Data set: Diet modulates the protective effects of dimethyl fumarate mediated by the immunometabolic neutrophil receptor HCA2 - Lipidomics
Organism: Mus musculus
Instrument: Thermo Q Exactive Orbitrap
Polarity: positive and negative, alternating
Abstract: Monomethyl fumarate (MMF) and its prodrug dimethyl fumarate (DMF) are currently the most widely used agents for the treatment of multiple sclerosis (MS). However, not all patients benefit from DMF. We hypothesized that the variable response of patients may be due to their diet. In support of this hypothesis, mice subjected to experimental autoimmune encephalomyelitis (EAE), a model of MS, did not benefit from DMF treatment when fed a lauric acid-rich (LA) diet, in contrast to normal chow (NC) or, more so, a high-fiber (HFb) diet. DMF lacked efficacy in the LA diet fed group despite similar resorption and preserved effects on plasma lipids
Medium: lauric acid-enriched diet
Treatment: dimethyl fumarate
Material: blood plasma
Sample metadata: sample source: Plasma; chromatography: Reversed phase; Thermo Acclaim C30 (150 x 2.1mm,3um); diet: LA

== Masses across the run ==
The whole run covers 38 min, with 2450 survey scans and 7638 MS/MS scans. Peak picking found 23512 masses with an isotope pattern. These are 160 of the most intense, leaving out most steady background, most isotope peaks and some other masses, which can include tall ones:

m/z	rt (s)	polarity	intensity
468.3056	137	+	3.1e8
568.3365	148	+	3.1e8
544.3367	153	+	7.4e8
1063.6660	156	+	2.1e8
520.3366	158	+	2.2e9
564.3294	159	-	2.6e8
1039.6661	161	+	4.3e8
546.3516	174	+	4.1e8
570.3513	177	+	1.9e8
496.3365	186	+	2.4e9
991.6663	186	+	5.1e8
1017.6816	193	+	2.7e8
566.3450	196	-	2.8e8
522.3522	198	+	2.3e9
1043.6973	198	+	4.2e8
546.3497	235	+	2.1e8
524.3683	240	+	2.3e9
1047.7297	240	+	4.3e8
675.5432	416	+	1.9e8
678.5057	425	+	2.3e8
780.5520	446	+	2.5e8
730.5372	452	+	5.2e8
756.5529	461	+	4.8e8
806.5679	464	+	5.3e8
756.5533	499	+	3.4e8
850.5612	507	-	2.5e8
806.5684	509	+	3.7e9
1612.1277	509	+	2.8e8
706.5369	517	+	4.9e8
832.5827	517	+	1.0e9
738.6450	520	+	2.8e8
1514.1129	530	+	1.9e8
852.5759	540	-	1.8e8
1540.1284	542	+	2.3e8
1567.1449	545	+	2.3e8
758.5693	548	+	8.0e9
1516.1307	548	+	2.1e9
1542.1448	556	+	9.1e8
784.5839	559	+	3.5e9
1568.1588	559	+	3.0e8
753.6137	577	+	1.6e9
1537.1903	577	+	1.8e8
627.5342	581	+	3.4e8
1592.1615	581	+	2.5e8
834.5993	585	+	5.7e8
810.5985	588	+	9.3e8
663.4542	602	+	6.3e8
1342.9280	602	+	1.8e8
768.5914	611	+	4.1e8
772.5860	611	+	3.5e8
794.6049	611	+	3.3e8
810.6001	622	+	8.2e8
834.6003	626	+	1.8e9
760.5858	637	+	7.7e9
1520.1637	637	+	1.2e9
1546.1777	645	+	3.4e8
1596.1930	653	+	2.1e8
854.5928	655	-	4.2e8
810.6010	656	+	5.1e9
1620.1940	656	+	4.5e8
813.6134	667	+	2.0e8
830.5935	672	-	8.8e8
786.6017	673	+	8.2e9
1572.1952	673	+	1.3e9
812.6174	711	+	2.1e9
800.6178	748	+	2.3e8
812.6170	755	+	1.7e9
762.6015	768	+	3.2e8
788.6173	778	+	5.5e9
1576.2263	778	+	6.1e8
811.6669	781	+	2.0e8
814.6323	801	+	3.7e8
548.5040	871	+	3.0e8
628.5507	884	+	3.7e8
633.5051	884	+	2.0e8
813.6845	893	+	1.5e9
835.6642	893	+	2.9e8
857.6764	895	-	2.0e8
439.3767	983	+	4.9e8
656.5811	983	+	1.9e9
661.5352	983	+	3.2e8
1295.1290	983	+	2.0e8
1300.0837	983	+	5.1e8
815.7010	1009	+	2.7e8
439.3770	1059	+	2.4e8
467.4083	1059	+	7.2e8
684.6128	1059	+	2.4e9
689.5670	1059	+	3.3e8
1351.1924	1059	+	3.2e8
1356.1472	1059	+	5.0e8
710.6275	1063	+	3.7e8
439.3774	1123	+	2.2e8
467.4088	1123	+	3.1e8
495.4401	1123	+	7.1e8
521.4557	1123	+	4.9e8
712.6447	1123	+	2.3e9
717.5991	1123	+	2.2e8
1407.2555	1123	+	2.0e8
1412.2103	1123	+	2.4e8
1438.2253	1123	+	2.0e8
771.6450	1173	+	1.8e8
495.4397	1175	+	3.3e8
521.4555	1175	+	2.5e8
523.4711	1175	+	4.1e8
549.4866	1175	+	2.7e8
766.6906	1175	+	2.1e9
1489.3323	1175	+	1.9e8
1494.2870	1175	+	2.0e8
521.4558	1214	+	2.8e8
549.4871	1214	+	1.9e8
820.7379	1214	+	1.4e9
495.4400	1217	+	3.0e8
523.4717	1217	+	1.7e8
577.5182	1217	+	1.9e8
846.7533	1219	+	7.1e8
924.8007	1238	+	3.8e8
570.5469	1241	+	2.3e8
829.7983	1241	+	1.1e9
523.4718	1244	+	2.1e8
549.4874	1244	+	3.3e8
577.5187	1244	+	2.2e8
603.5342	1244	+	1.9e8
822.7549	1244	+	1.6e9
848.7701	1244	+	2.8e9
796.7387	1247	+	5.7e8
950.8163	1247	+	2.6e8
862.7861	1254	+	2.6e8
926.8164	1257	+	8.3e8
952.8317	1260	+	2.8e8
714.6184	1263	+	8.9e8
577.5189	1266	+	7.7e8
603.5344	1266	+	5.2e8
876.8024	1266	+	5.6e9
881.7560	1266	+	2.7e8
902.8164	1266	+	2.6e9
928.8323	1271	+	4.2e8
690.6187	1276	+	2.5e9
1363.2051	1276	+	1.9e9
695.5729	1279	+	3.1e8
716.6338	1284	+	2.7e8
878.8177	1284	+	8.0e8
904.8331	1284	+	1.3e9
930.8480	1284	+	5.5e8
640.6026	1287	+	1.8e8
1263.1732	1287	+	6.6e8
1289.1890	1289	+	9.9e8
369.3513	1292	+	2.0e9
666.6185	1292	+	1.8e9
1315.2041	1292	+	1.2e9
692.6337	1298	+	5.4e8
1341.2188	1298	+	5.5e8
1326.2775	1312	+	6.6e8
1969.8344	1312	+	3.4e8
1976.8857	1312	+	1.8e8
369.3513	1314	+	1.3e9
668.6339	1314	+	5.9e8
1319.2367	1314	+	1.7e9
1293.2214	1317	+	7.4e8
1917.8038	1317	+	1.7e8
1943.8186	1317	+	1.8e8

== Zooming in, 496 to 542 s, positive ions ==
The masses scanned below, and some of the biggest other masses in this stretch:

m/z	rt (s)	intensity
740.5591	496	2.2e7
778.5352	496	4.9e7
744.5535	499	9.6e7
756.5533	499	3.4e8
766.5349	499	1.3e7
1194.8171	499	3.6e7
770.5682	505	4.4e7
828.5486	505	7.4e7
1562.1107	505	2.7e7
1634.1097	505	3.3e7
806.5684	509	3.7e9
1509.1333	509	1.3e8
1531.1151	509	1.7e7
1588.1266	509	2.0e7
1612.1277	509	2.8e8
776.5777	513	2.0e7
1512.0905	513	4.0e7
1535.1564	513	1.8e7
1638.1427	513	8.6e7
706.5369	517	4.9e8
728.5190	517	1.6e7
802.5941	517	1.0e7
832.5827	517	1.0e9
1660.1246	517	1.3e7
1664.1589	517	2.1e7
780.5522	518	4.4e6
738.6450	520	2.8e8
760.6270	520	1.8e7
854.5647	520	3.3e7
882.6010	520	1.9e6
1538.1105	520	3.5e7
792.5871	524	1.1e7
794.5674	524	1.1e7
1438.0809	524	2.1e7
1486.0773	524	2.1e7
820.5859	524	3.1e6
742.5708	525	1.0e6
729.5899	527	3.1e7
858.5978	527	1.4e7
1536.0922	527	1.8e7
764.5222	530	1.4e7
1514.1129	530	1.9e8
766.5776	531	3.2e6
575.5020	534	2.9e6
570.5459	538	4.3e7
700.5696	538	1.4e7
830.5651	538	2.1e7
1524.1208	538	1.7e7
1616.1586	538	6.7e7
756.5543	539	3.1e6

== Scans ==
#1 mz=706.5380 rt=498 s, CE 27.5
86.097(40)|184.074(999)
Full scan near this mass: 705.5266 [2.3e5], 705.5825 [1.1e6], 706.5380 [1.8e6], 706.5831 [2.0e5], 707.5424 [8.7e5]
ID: Level 3: PC 30:0 | C38H76NO8P | [M+H]+. Sum composition; the individual chains are not resolved.
Peak formulas, by exact mass: 86.097: C5H12N+; 184.074: C5H15NO4P+

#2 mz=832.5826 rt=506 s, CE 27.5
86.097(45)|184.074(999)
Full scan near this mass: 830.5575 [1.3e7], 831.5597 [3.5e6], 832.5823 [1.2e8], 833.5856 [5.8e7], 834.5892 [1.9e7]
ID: C48H83NO8P+; most likely C48H82NO8P as [M+H]+. No structure assigned. Estimated probability 1.00. Likely class: Glycerophospholipids.
Peak formulas, by exact mass: 86.097: C5H12N+; 184.074: C5H15NO4P+

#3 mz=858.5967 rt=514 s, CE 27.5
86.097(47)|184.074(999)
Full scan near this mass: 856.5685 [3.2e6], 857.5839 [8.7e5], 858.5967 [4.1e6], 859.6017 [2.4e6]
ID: Lipid: PC 42:8 (C50H84NO8P, [M+H]+).
Peak formulas, by exact mass: 86.097: C5H12N+; 184.074: C5H15NO4P+

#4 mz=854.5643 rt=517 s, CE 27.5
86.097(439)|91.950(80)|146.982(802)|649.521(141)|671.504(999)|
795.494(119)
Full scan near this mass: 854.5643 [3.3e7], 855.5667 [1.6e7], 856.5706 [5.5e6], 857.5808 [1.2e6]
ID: Appears at about the same time as scan 2, and together they fit one molecule, C48H82NO8P, as [M+H]+ there and [M+Na]+ here. So this ion is probably C48H82NNaO8P+.
Peak formulas, by exact mass: 86.097: C5H12N+; 146.982: C2H5NaO4P+; 795.494: C45H73NaO8P+ loss of C3H9N

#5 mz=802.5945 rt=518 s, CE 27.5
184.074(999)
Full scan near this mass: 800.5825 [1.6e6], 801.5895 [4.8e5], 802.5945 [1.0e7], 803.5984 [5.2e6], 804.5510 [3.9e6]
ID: [M+H]+ of PC 36:2;O, C44H84NO9P. Estimated probability 0.93.
Peak formulas, by exact mass: 184.074: C5H15NO4P+

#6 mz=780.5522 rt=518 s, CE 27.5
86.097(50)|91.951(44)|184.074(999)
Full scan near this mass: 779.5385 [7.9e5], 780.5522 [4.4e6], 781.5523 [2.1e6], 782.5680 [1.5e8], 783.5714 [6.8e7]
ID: [M+H]+ of PC 36:5, C44H78NO8P (rule-based lipid annotation).
Peak formulas, by exact mass: 86.097: C5H12N+; 184.074: C5H15NO4P+

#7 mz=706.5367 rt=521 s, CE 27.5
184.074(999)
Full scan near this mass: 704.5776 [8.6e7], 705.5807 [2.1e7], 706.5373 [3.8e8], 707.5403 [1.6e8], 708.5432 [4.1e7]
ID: [M+H]+ of PC 30:0, C38H76NO8P. Estimated probability 0.92.
Peak formulas, by exact mass: 184.074: C5H15NO4P+

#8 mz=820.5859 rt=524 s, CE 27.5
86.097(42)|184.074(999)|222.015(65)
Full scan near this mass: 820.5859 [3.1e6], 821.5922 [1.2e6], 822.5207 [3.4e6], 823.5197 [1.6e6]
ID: Composition C47H83NO8P+; not identified further. Estimated probability 0.99. Likely class: Glycerophospholipids.
Peak formulas, by exact mass: 86.097: C5H12N+; 184.074: C5H15NO4P+

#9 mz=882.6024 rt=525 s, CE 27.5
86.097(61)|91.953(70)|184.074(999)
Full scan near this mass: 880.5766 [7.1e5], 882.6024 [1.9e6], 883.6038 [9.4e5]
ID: phosphatidylcholine; PC 44:10; C52H84NO8P; [M+H]+.
Peak formulas, by exact mass: 86.097: C5H12N+; 184.074: C5H15NO4P+

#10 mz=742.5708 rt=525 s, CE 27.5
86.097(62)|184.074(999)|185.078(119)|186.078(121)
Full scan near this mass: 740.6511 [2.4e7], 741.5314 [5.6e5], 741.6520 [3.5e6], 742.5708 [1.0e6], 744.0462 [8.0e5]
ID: [M+H]+ of PC O-34:3, C42H80NO7P (rule-based lipid annotation). Sum composition; the individual chains are not resolved.
Peak formulas, by exact mass: 86.097: C5H12N+; 184.074: C5H15NO4P+

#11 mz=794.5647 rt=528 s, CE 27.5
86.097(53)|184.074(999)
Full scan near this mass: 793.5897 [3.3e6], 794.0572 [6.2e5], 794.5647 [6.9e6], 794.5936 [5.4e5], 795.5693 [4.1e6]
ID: Composition C45H81NO8P+; not identified further. Estimated probability 1.00. Likely class: Glycerophospholipids.
Peak formulas, by exact mass: 86.097: C5H12N+; 184.074: C5H15NO4P+

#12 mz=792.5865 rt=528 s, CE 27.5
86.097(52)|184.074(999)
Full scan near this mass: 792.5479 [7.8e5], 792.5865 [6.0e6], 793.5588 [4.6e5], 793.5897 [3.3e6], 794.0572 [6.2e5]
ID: [M+H]+ of PC O-38:6, C46H82NO7P (rule-based lipid annotation).
Peak formulas, by exact mass: 86.097: C5H12N+; 184.074: C5H15NO4P+

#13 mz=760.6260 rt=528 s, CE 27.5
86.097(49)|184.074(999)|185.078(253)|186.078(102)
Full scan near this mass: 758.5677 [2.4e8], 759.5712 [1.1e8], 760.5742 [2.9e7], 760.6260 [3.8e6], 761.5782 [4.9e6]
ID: [M+H]+ of PC O-35:1, C43H86NO7P. Estimated probability 0.91.
Peak formulas, by exact mass: 86.097: C5H12N+; 184.074: C5H15NO4P+

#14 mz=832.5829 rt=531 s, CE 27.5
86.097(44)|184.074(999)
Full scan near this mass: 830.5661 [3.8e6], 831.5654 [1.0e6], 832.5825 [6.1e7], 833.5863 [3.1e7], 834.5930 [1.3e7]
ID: C48H83NO8P+; most likely C48H82NO8P as [M+H]+. No structure assigned. Estimated probability 1.00. Likely class: Glycerophospholipids.
Peak formulas, by exact mass: 86.097: C5H12N+; 184.074: C5H15NO4P+

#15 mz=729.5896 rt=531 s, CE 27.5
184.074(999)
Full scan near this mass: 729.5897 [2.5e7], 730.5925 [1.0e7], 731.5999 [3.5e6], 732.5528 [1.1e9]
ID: [M+H]+ of SM 36:2;O2, C41H81N2O6P. Estimated probability 1.00.
Peak formulas, by exact mass: 184.074: C5H15NO4P+

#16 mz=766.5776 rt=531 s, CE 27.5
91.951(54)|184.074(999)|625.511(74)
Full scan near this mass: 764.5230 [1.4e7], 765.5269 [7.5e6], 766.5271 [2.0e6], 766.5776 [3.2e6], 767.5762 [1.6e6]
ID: Lipid: PC O-36:5 (C44H80NO7P, [M+H]+). Only the total of carbons and double bonds is known.
Peak formulas, by exact mass: 184.074: C5H15NO4P+

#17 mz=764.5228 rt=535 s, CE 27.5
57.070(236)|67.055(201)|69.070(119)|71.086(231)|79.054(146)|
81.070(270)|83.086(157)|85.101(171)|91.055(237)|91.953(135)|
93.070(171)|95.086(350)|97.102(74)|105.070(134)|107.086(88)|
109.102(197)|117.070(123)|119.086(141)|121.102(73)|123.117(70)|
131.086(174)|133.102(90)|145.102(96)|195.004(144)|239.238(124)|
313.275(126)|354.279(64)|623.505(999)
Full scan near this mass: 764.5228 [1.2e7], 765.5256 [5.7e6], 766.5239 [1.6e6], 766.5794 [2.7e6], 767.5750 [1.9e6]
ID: Composition C43H75NO8P+; not identified further. Estimated probability 1.00. Likely class: Glycerophospholipids.
Peak formulas, by exact mass: 57.070: C4H9+; 67.055: C5H7+; 69.070: C5H9+; 71.086: C5H11+; 79.054: C6H7+; 81.070: C6H9+; 83.086: C6H11+; 85.101: C6H13+; 91.055: C7H7+; 93.070: C7H9+; 95.086: C7H11+; 97.102: C7H13+; 105.070: C8H9+; 107.086: C8H11+; 109.102: C8H13+; 117.070: C9H9+; 119.086: C9H11+; 121.102: C9H13+; 123.117: C9H15+; 131.086: C10H11+; 133.102: C10H13+; 145.102: C11H13+; 239.238: C16H31O+; 313.275: C19H37O3+; 623.505: C41H67O4+

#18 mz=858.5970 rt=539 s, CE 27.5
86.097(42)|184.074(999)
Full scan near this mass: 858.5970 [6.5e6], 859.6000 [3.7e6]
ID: Level 3: PC 42:8 | C50H84NO8P | [M+H]+. Sum composition; the individual chains are not resolved.
Peak formulas, by exact mass: 86.097: C5H12N+; 184.074: C5H15NO4P+

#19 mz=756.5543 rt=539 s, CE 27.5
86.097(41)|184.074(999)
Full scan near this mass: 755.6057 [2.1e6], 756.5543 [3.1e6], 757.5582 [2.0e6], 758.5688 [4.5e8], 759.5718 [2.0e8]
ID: Level 3: PC 34:3 | C42H78NO8P | [M+H]+.
Peak formulas, by exact mass: 86.097: C5H12N+; 184.074: C5H15NO4P+

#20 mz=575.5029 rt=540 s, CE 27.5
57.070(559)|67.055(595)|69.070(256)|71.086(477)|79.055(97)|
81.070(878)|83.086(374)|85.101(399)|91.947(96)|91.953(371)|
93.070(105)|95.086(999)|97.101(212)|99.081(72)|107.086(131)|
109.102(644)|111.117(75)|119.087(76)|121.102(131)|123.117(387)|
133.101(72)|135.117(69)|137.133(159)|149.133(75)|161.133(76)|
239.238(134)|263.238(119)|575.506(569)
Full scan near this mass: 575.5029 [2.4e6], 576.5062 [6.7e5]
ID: Composition C37H67O4+; not identified further. Estimated probability 1.00.
Peak formulas, by exact mass: 57.070: C4H9+; 67.055: C5H7+; 69.070: C5H9+; 71.086: C5H11+; 79.055: C6H7+; 81.070: C6H9+; 83.086: C6H11+; 85.101: C6H13+; 93.070: C7H9+; 95.086: C7H11+; 97.101: C7H13+; 99.081: C6H11O+; 107.086: C8H11+; 109.102: C8H13+; 111.117: C8H15+; 119.087: C9H11+; 121.102: C9H13+; 123.117: C9H15+; 133.101: C10H13+; 135.117: C10H15+; 137.133: C10H17+; 149.133: C11H17+; 161.133: C12H17+; 239.238: C16H31O+; 263.238: C18H31O+; 575.506: precursor

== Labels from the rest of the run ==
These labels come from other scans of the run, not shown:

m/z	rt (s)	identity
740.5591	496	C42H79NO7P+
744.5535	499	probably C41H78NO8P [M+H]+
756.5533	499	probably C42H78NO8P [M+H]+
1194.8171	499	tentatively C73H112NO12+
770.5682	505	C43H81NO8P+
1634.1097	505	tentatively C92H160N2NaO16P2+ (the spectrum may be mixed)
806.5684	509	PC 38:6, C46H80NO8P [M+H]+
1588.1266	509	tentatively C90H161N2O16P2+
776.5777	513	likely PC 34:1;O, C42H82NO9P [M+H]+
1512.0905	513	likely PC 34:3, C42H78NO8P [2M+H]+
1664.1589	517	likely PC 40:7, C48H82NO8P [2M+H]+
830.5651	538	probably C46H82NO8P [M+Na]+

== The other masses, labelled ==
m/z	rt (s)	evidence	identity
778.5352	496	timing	probably [M+Na]+ of the molecule that gives 756.5533 (C42H78NO8P)
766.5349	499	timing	probably [M+Na]+ of the molecule that gives 744.5535 (C41H78NO8P)
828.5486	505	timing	probably [M+Na]+ of the molecule that gives 806.5684 (PC 38:6)
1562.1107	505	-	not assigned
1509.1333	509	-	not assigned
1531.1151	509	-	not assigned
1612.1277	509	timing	probably [2M+H]+ of the molecule that gives 806.5684 (PC 38:6)
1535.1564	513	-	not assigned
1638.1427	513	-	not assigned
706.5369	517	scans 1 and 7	PC 30:0, C38H76NO8P [M+H]+
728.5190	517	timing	probably [M+Na]+ of the molecule that gives 706.5369 (PC 30:0)
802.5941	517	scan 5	PC 36:2;O, C44H84NO9P [M+H]+
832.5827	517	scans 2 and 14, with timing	probably [M+H]+ of the molecule that gives 1664.1589 (likely PC 40:7)
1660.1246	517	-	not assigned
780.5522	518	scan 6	PC 36:5, C44H78NO8P [M+H]+
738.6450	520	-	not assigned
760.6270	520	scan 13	PC O-35:1, C43H86NO7P [M+H]+
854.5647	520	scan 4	probably C48H82NO8P [M+Na]+
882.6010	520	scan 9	PC 44:10, C52H84NO8P [M+H]+
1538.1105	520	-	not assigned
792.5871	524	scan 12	PC O-38:6, C46H82NO7P [M+H]+
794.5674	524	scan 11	C45H81NO8P+
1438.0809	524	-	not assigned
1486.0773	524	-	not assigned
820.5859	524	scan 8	C47H83NO8P+
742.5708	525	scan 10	PC O-34:3, C42H80NO7P [M+H]+
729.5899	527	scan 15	SM 36:2;O2, C41H81N2O6P [M+H]+
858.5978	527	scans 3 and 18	PC 42:8, C50H84NO8P [M+H]+
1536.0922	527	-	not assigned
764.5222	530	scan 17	C43H75NO8P+
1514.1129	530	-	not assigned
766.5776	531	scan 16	PC O-36:5, C44H80NO7P [M+H]+
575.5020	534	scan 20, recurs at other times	C37H67O4+ (perhaps background, or a peak's tail)
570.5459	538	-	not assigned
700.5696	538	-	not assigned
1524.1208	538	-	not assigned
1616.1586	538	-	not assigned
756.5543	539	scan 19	PC 34:3, C42H78NO8P [M+H]+

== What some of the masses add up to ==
- At 499 s, 2 masses probably come from one molecule, C42H78NO8P: 756.5533 [M+H]+ and 778.5352 [M+Na]+.
- At 499 s, 2 masses probably come from one molecule, C41H78NO8P: 744.5535 [M+H]+ and 766.5349 [M+Na]+.
- At 509 s, 3 masses probably come from one molecule, PC 38:6 (C46H80NO8P): 806.5684 [M+H]+, 828.5486 [M+Na]+ and 1612.1277 [2M+H]+.
- At 517 s, 2 masses probably come from one molecule, PC 30:0 (C38H76NO8P): 706.5369 [M+H]+ and 728.5190 [M+Na]+.
- At 517 s, 2 masses probably come from one molecule, likely PC 40:7 (C48H82NO8P): 1664.1589 [2M+H]+ and 832.5827 [M+H]+.